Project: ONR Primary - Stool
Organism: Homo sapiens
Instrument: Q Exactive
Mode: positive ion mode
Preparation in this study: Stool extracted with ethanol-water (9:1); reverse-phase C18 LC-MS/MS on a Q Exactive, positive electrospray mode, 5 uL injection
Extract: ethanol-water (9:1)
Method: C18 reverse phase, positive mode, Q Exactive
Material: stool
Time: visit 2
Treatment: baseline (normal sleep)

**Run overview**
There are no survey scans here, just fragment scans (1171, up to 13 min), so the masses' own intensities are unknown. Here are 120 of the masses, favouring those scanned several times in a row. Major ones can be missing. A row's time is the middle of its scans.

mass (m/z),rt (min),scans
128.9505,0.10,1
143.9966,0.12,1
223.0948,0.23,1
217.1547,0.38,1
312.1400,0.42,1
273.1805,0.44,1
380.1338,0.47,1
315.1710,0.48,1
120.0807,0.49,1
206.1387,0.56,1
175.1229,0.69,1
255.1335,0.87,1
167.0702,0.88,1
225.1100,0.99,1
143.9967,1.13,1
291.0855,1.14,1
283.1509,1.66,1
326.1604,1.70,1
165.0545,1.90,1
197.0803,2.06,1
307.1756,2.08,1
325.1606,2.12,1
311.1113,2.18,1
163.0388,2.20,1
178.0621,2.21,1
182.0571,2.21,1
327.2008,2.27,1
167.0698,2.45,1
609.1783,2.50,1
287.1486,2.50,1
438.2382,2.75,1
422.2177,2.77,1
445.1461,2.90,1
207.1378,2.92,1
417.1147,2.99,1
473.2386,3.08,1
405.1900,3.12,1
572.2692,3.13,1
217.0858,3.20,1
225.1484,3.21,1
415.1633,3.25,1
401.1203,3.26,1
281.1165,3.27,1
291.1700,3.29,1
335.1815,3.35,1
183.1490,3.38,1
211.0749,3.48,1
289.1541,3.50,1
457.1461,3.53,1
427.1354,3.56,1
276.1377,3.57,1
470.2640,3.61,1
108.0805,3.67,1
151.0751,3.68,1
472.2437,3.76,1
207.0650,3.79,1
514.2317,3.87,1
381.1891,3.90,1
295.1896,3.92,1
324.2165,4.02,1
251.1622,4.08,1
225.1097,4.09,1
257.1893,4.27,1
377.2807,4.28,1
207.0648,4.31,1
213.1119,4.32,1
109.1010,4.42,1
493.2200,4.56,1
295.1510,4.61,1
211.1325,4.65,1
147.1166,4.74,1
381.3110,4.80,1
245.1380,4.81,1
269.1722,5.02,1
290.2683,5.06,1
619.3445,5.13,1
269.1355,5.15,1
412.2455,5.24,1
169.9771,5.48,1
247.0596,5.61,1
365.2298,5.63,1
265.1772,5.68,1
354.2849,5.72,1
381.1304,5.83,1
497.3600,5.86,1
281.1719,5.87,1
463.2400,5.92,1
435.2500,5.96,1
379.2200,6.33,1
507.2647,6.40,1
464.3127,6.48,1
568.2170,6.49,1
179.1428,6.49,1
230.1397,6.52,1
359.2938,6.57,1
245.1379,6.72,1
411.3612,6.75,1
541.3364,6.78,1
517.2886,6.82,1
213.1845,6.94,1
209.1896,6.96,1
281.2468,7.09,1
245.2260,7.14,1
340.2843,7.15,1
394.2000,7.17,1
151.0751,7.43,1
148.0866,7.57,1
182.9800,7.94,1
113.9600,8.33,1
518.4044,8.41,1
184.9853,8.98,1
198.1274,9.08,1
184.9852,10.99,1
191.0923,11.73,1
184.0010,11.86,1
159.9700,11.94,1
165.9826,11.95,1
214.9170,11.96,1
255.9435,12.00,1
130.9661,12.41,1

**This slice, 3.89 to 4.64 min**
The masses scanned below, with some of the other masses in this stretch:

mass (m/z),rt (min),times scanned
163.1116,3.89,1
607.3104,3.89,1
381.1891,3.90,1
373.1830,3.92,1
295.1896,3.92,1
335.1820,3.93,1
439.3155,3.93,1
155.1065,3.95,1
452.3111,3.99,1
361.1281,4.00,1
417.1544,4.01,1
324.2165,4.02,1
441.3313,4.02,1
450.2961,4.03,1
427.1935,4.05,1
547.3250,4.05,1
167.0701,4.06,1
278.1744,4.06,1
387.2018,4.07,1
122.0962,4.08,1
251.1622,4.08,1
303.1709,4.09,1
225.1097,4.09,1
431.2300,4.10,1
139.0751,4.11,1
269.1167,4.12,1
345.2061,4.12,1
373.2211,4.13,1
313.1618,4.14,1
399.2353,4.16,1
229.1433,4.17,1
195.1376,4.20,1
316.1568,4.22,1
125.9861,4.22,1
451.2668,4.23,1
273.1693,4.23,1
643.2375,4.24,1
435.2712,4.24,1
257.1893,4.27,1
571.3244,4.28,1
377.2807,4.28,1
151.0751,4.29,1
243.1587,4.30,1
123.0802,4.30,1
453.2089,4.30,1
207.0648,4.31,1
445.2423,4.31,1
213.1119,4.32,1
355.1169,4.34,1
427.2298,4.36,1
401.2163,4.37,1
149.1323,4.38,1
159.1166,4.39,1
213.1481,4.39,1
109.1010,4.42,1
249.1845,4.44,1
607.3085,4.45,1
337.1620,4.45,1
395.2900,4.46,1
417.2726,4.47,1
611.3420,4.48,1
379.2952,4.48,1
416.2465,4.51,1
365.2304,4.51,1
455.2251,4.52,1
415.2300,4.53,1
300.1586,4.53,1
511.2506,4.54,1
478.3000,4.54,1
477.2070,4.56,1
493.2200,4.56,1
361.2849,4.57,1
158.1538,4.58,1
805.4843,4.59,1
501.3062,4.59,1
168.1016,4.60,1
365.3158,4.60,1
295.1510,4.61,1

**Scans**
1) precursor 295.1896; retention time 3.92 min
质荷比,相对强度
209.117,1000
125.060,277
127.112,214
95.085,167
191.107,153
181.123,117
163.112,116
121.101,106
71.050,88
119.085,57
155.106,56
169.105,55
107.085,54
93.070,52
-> C17H27O4+; most likely C17H26O4 as [M+H]+. No structure assigned. Confidence 0.75.
Annotated peaks:
71.050 C4H7O+
93.070 C7H9+
95.085 C7H11+
107.085 C8H11+
119.085 C9H11+
121.101 C9H13+
125.060 C7H9O2+
127.112 C8H15O+
155.106 C9H15O2+
163.112 C11H15O+
181.123 C11H17O2+
191.107 C12H15O2+
209.117 C12H17O3+ (C5H10O lost)

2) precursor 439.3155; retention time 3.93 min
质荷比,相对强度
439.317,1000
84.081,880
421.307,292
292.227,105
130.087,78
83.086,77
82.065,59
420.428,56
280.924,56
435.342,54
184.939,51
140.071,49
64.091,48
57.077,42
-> Composition C24H43N2O5+; not identified further. Confidence 0.97.
Annotated peaks:
82.065 C5H8N+
83.086 C6H11+
84.081 C5H10N+
130.087 C6H12NO2+
140.071 C7H10NO2+
292.227 C18H30NO2+
421.307 C24H41N2O4+ (H2O lost)
439.317 C24H43N2O5+ (precursor)

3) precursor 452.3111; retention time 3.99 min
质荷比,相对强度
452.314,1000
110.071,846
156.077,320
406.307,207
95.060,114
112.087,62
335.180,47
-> C24H42N3O5+; most likely C24H41N3O5 as [M+H]+. No structure assigned. Confidence 0.94. Class: Carboxylic acids and derivatives.
Annotated peaks:
95.060 C5H7N2+
110.071 C5H8N3+
112.087 C5H10N3+
156.077 C6H10N3O2+
406.307 C23H40N3O3+ (CH2O2 lost)
452.314 C24H42N3O5+ (precursor)
Possible structures for C24H41N3O5 [M+H]+ (probability):
0.12 O=C(O)CCCCCCCCCCCCCCCCC(=O)NC(Cc1cnc[nH]1)C(=O)O (in silico)
0.04 O=C(CCCCCCCC1OC1CCCCCCCCO)NC(Cc1cnc[nH]1)C(=O)O (in silico)
0.84 something else

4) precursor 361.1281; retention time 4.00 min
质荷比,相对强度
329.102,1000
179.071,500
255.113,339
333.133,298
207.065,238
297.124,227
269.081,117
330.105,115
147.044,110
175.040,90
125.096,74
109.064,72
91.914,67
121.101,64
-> Composition C19H21O7+; not identified further. Confidence 0.99.
Annotated peaks:
109.064 C7H9O+
121.101 C9H13+
125.096 C8H13O+
147.044 C9H7O2+
179.071 C10H11O3+
207.065 C11H11O4+
269.081 C16H13O4+ (C3H8O3 lost)
329.102 C18H17O6+ (CH4O lost)
333.133 C18H21O6+ (CO lost)

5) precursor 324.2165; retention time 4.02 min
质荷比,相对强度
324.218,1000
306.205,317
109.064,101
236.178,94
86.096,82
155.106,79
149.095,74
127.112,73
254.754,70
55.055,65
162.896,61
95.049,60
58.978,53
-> Composition C18H30NO4+; not identified further. Confidence 0.98.
Annotated peaks:
55.055 C4H7+
86.096 C5H12N+
95.049 C6H7O+
109.064 C7H9O+
127.112 C8H15O+
149.095 C10H13O+
155.106 C9H15O2+
236.178 C15H24O2+•
306.205 C18H28NO3+ (H2O lost)
324.218 C18H30NO4+ (precursor)
Possible structures for C18H29NO4 [M+H]+ (probability):
0.31 JA-L-Ile, CCC=CCC1C(=O)CCC1CC(=O)NC(C(=O)O)C(C)CC
0.13 Cicloprolol, CC(C)NCC(O)COc1ccc(OCCOCC2CC2)cc1
0.05 CCCCCC(O)C=Cc1ocnc1CCCCCCC(=O)O
0.51 something else

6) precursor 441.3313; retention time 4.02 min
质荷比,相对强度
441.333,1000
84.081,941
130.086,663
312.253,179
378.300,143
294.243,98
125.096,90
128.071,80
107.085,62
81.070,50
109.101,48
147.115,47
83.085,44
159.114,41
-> Composition C24H45N2O5+; not identified further. Confidence 0.98. Class: Carboxylic acids and derivatives.
Annotated peaks:
81.070 C6H9+
83.085 C6H11+
84.081 C5H10N+
107.085 C8H11+
109.101 C8H13+
125.096 C8H13O+
128.071 C6H10NO2+
130.086 C6H12NO2+
294.243 C18H32NO2+
312.253 C18H34NO3+
378.300 C23H40NO3+ (CH5NO2 lost)
441.333 C24H45N2O5+ (precursor)

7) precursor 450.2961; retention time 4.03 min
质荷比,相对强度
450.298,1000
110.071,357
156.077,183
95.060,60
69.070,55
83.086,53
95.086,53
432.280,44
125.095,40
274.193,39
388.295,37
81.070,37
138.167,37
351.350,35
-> C24H40N3O5+; most likely C24H39N3O5 as [M+H]+. No structure assigned. Confidence 0.87. Class: Carboxylic acids and derivatives.
Annotated peaks:
69.070 C5H9+
81.070 C6H9+
83.086 C6H11+
95.060 C5H7N2+
95.086 C7H11+
110.071 C5H8N3+
125.095 C8H13O+
156.077 C6H10N3O2+
274.193 C18H26O2+•
388.295 C23H38N3O2+ (CH2O3 lost)
450.298 C24H40N3O5+ (precursor)

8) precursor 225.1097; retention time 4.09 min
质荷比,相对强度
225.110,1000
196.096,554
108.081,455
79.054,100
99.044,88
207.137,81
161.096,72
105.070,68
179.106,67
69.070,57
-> Low-mass fragments fit 108.081 C7H10N+, 99.044 C5H7O2+, 69.070 C5H9+.

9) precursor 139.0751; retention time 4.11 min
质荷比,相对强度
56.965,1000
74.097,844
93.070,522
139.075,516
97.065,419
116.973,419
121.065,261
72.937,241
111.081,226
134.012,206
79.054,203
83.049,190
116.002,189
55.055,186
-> Composition C8H11O2+; not identified further.

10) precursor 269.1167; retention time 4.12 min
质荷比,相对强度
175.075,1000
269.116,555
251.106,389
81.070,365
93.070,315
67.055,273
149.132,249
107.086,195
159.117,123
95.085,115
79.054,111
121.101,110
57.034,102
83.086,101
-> Composition C17H17O3+; not identified further. Confidence 1.00.
Annotated peaks:
57.034 C3H5O+
67.055 C5H7+
79.054 C6H7+
81.070 C6H9+
83.086 C6H11+
93.070 C7H9+
95.085 C7H11+
107.086 C8H11+
121.101 C9H13+
175.075 C11H11O2+ (C6H6O lost)
251.106 C17H15O2+ (H2O lost)
269.116 C17H17O3+ (precursor)

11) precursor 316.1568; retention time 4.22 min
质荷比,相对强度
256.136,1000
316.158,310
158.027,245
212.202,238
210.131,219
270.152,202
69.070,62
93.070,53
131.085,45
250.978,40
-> Tentative composition C15H26NO4S+. This scan alone may not settle the call. Confidence 0.75.
Annotated peaks:
69.070 C5H9+
93.070 C7H9+
131.085 C10H11+
158.027 C6H8NO2S+
210.131 C12H20NS+
212.202 C13H26NO+
256.136 C13H22NO2S+ (C2H4O2 lost)
270.152 C14H24NO2S+ (CH2O2 lost)
316.158 C15H26NO4S+ (precursor)

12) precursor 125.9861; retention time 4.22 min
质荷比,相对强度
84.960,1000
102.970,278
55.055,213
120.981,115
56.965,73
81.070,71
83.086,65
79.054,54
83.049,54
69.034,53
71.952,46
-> No confident match or formula.

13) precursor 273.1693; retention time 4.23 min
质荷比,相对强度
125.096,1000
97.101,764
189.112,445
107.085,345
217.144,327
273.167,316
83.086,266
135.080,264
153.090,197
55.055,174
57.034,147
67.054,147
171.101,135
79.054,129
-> C14H25O5+; most likely C14H24O5 as [M+H]+. No structure assigned. Confidence 0.83.
Annotated peaks:
55.055 C4H7+
57.034 C3H5O+
67.054 C5H7+
79.054 C6H7+
83.086 C6H11+
97.101 C7H13+
107.085 C8H11+
125.096 C8H13O+
135.080 C9H11O+
153.090 C9H13O2+
171.101 C9H15O3+
189.112 C9H17O4+ (C5H8O lost)
217.144 C11H21O4+ (C3H4O lost)
273.167 C14H25O5+ (precursor)

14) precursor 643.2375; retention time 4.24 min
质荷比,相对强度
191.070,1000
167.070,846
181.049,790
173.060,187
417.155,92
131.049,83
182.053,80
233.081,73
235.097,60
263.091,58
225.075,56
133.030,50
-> Tentative: HDPP-syringaresinol (C33H38O13, [M+H]+), COc1cc(C(=O)C(CO)Oc2c(OC)cc(C3OCC4C(c5cc(OC)c(O)c(OC)c5)OCC34)cc2OC)cc(OC)c1O, or a close isomer.
Annotated peaks:
131.049 C9H7O+
167.070 C9H11O3+
173.060 C11H9O2+
181.049 C9H9O4+
191.070 C11H11O3+
225.075 C11H13O5+
233.081 C13H13O4+
235.097 C13H15O4+
263.091 C14H15O5+
417.155 C22H25O8+

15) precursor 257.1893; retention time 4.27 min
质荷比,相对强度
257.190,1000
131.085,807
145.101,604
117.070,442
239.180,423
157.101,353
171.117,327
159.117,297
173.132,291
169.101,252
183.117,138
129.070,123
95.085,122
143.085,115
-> Composition C18H25O+; not identified further. Confidence 1.00.
Annotated peaks:
95.085 C7H11+
117.070 C9H9+
129.070 C10H9+
131.085 C10H11+
143.085 C11H11+
145.101 C11H13+
157.101 C12H13+
159.117 C12H15+ (C6H10O lost)
169.101 C13H13+ (C5H12O lost)
171.117 C13H15+ (C5H10O lost)
173.132 C13H17+ (C5H8O lost)
183.117 C14H15+ (C4H10O lost)
239.180 C18H23+ (H2O lost)
257.190 C18H25O+ (precursor)

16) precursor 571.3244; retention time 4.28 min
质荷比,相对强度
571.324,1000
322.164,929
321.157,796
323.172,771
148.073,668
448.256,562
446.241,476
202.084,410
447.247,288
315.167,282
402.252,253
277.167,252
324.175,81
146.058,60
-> Tentative composition C32H44N4NaO4+. Confidence 0.66.
Annotated peaks:
146.058 C7H9NNaO+
148.073 C7H11NNaO+
202.084 C10H13NNaO2+
277.167 C17H22N2Na+
315.167 C16H24N2NaO3+
321.157 C18H22N2NaO2+
402.252 C24H33N3NaO+
446.241 C25H33N3NaO3+
448.256 C25H35N3NaO3+
571.324 C32H44N4NaO4+ (precursor)

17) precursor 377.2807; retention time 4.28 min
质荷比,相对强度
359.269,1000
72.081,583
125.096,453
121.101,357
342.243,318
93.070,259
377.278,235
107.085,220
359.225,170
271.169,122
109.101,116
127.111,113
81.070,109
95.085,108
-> Tentative composition C22H37N2O3+. Confidence 0.72.
Annotated peaks:
72.081 C4H10N+
81.070 C6H9+
93.070 C7H9+
95.085 C7H11+
107.085 C8H11+
109.101 C8H13+
121.101 C9H13+
125.096 C8H13O+
127.111 C8H15O+
342.243 C22H32NO2+ (H2O + NH3 lost)
359.269 C22H35N2O2+ (H2O lost)
377.278 C22H37N2O3+ (precursor)

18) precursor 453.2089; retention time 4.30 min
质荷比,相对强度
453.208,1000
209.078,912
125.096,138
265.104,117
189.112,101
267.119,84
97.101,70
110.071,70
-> C21H34NaO9+; most likely C21H34O9 as [M+Na]+. No structure assigned. Confidence 0.87.
Annotated peaks:
97.101 C7H13+
125.096 C8H13O+
189.112 C9H17O4+
209.078 C9H14NaO4+
265.104 C12H18NaO5+
267.119 C12H20NaO5+
453.208 C21H34NaO9+ (precursor)

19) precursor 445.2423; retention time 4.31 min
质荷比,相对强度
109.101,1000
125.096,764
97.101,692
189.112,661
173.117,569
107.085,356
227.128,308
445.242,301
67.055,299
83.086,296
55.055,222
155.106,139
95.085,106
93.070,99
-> C22H37O9+; most likely C22H36O9 as [M+H]+. No structure assigned. Confidence 0.70.
Annotated peaks:
55.055 C4H7+
67.055 C5H7+
83.086 C6H11+
93.070 C7H9+
95.085 C7H11+
97.101 C7H13+
107.085 C8H11+
109.101 C8H13+
125.096 C8H13O+
155.106 C9H15O2+
173.117 C9H17O3+
189.112 C9H17O4+
227.128 C12H19O4+
445.242 C22H37O9+ (precursor)

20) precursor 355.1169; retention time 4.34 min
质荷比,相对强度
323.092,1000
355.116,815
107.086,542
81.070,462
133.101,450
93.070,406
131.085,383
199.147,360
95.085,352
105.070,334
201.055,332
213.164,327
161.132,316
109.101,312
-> Tentative composition C20H19O6+. Confidence 0.83.
Annotated peaks:
81.070 C6H9+
93.070 C7H9+
95.085 C7H11+
105.070 C8H9+
107.086 C8H11+
109.101 C8H13+
131.085 C10H11+
133.101 C10H13+
201.055 C12H9O3+
323.092 C19H15O5+ (CH4O lost)
355.116 C20H19O6+ (precursor)

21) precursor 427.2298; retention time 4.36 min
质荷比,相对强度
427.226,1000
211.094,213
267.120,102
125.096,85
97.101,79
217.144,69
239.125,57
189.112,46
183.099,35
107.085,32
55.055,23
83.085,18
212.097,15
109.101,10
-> Ranked ion formulas (unconfirmed): C20H36NaO8+ 0.53. Top candidate: [M+Na]+ of C20H36O8. Under C20H36NaO8+: fragments: 267.120 C12H20NaO5+, 239.125 C11H20NaO4+, 217.144 C11H21O4+, 211.094 C9H16NaO4+, 189.112 C9H17O4+, 183.099 C8H16NaO3+, 125.096 C8H13O+, 109.101 C8H13+, 107.085 C8H11+, 97.101 C7H13+, 83.085 C6H11+, 55.055 C4H7+.

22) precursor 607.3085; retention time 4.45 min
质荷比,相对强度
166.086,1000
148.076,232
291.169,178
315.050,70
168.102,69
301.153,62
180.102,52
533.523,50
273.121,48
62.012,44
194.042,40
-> Tentative composition C33H43N4O7+. Confidence 0.83. Class: Tetrapyrroles and derivatives.
Annotated peaks:
148.076 C9H10NO+
166.086 C9H12NO2+
168.102 C9H14NO2+
180.102 C10H14NO2+
315.050 C16H11O7+

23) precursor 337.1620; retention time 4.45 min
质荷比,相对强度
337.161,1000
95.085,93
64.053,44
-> C16H26NaO6+; most likely C16H26O6 as [M+Na]+. No structure assigned. This scan alone may not settle the call. Confidence 0.75.
Annotated peaks:
95.085 C7H11+
337.161 C16H26NaO6+ (precursor)

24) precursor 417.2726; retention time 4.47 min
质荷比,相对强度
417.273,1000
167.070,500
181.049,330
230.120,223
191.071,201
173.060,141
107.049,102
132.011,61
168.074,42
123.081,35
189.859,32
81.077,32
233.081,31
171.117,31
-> C22H38N2NaO4+; most likely C22H38N2O4 as [M+Na]+. No structure assigned. This ion alone may not settle the call. Confidence 0.75.
Annotated peaks:
107.049 C7H7O+
123.081 C8H11O+
167.070 C9H11O3+
171.117 C13H15+
173.060 C11H9O2+
181.049 C9H9O4+
191.071 C11H11O3+
417.273 C22H38N2NaO4+ (precursor)

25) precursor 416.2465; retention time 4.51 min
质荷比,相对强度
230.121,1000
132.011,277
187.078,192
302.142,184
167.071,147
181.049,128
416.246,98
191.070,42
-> Low-mass fragments fit 167.071 C9H11O3+. Ranked ion formulas (unconfirmed): C21H38NO5S+ 0.37.

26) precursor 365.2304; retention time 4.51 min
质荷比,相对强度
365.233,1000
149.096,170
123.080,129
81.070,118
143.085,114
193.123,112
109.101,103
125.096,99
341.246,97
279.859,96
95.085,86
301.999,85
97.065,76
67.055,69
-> Tentative composition C21H33O5+. This scan alone may not settle the call. Confidence 0.88.
Annotated peaks:
67.055 C5H7+
81.070 C6H9+
95.085 C7H11+
97.065 C6H9O+
109.101 C8H13+
123.080 C8H11O+
125.096 C8H13O+
143.085 C11H11+
149.096 C10H13O+
193.123 C12H17O2+
365.233 C21H33O5+ (precursor)
Possible structures for C21H32O5 [M+H]+ (probability):
0.07 Galbonolide B, C=C1C=C(C)C(CC)OC(=O)C(C)C(=O)C(O)(CO)CC(C)=CC(C)C1
0.05 Mycinamicin IV aglycone, CCC1OC(=O)C=CC(C)C(O)C(C)CC(C)C(=O)C=CC=CC1CO
0.88 something else

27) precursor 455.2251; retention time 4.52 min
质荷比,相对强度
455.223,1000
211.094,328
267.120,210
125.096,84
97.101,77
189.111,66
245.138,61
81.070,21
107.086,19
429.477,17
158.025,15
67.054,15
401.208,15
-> Tentative composition C21H36NaO9+.
Annotated peaks:
67.054 C5H7+
81.070 C6H9+
97.101 C7H13+
107.086 C8H11+
125.096 C8H13O+
189.111 C9H17O4+
211.094 C9H16NaO4+
245.138 C12H21O5+
267.120 C12H20NaO5+
455.223 C21H36NaO9+ (precursor)

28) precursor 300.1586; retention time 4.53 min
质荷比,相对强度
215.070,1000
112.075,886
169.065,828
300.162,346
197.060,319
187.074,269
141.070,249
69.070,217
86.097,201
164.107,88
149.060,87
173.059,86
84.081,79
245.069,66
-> Tentatively O=C(C=CC=CC=Cc1ccc(O)c(O)c1)N1CCCCC1 (C18H21NO3, [M+H]+). Confidence 0.55.
Annotated peaks:
69.070 C5H9+
84.081 C5H10N+
86.097 C5H12N+
112.075 C6H10NO+
141.070 C11H9+
149.060 C9H9O2+
164.107 C10H14NO+
169.065 C12H9O+
173.059 C11H9O2+
187.074 C12H11O2+
197.060 C13H9O2+
215.070 C13H11O3+ (C5H11N lost)
300.162 C18H22NO3+ (precursor)
Possible structures for C18H21NO3 [M+H]+ (probability):
0.55 O=C(C=CC=CC=Cc1ccc(O)c(O)c1)N1CCCCC1
0.45 something else

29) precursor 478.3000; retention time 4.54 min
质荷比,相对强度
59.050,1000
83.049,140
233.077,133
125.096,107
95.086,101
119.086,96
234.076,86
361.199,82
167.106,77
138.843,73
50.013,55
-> C23H44NO9+; most likely C23H40O9 as [M+NH4]+. No structure assigned. This scan alone may not settle the call. Confidence 0.81.
Annotated peaks:
59.050 C3H7O+
83.049 C5H7O+
95.086 C7H11+
119.086 C9H11+
125.096 C8H13O+
167.106 C10H15O2+
234.076 C12H12NO4+

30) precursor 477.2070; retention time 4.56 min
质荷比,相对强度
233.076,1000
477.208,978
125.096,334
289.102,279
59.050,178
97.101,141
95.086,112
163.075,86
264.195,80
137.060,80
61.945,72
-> Low-mass fragments fit 125.096 C8H13O+, 97.101 C7H13+, 95.086 C7H11+, 59.050 C3H7O+.

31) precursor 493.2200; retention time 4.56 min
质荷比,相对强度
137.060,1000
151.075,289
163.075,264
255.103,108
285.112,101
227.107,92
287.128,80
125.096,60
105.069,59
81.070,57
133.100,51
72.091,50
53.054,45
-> Tentative composition C29H33O7+. Confidence 0.81.
Annotated peaks:
81.070 C6H9+
105.069 C8H9+
125.096 C8H13O+
137.060 C8H9O2+
151.075 C9H11O2+
163.075 C10H11O2+
227.107 C15H15O2+
285.112 C17H17O4+
287.128 C17H19O4+

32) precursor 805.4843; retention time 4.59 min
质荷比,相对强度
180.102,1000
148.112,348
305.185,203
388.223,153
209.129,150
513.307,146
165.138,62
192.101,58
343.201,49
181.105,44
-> Low-mass fragments fit 165.138 C10H17N2+, 148.112 C10H14N+.

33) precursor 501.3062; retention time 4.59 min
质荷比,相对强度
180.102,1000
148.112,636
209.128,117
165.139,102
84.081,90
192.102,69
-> Low-mass fragments fit 165.139 C10H17N2+, 148.112 C10H14N+, 84.081 C5H10N+. Ranked ion formulas (unconfirmed): C27H41N4O5+ 0.24.

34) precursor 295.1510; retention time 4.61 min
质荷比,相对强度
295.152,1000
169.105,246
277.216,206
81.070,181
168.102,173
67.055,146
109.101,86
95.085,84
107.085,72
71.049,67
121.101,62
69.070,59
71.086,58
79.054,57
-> Tentative composition C14H24NaO5+. This ion alone may not settle the call. Confidence 0.89.
Annotated peaks:
67.055 C5H7+
69.070 C5H9+
71.049 C4H7O+
71.086 C5H11+
79.054 C6H7+
81.070 C6H9+
95.085 C7H11+
107.085 C8H11+
109.101 C8H13+
121.101 C9H13+
295.152 C14H24NaO5+ (precursor)

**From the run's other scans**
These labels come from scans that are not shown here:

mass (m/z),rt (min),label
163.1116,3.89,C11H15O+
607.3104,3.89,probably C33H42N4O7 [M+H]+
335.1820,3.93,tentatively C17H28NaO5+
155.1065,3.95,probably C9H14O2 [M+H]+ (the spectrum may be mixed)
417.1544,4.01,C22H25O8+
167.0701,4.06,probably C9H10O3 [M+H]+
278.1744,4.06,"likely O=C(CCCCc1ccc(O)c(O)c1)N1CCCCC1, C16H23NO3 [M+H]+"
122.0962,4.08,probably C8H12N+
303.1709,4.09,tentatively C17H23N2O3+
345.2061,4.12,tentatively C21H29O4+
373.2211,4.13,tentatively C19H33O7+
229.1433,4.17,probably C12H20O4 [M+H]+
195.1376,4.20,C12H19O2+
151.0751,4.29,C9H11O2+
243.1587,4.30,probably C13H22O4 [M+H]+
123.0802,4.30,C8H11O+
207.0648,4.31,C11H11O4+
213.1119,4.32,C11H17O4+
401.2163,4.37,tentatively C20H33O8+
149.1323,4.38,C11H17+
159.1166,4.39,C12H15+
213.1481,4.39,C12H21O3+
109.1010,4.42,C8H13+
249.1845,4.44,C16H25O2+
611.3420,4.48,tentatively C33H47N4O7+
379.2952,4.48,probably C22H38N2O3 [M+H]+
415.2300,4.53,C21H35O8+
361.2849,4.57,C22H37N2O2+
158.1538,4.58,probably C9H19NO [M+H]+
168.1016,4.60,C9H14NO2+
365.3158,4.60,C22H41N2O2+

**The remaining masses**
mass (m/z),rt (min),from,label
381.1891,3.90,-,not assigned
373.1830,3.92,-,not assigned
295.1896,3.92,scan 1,probably C17H26O4 [M+H]+
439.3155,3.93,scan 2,C24H43N2O5+
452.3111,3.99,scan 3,probably C24H41N3O5 [M+H]+
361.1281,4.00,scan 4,C19H21O7+
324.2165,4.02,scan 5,C18H30NO4+
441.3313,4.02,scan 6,C24H45N2O5+
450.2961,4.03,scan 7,probably C24H39N3O5 [M+H]+
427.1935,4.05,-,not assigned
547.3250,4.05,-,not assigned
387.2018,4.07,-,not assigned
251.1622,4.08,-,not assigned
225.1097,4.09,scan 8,not assigned
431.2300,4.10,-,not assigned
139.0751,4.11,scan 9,probably C8H11O2+
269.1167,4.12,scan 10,C17H17O3+
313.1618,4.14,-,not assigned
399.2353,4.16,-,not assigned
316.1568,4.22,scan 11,tentatively C15H26NO4S+
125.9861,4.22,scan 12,not assigned
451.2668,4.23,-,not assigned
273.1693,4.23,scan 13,probably C14H24O5 [M+H]+
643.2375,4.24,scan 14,"tentatively HDPP-syringaresinol or an isomer, C33H38O13 [M+H]+"
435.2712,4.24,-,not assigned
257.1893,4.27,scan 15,C18H25O+
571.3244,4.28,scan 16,tentatively C32H44N4NaO4+
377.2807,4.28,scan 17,tentatively C22H37N2O3+
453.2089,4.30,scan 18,probably C21H34O9 [M+Na]+
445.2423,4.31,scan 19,probably C22H36O9 [M+H]+
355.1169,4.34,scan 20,tentatively C20H19O6+
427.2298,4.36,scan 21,not assigned
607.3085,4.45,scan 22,tentatively C33H43N4O7+
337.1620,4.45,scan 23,probably C16H26O6 [M+Na]+
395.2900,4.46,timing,probably [M+H]+ of the molecule that gives 417.2726 (C22H38N2O4)
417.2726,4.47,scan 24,probably C22H38N2O4 [M+Na]+
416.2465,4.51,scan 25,not assigned
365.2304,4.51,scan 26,tentatively C21H33O5+
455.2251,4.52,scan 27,tentatively C21H36NaO9+
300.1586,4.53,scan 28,"tentatively O=C(C=CC=CC=Cc1ccc(O)c(O)c1)N1CCCCC1, C18H21NO3 [M+H]+"
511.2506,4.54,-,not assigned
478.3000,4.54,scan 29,probably C23H40O9 [M+NH4]+
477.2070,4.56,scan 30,not assigned
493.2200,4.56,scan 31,tentatively C29H33O7+
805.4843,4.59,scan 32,not assigned
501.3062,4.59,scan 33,not assigned
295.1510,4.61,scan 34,tentatively C14H24NaO5+

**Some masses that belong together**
- At 4.47 min, 2 masses probably come from one molecule, C22H38N2O4: 417.2726 [M+Na]+ and 395.2900 [M+H]+.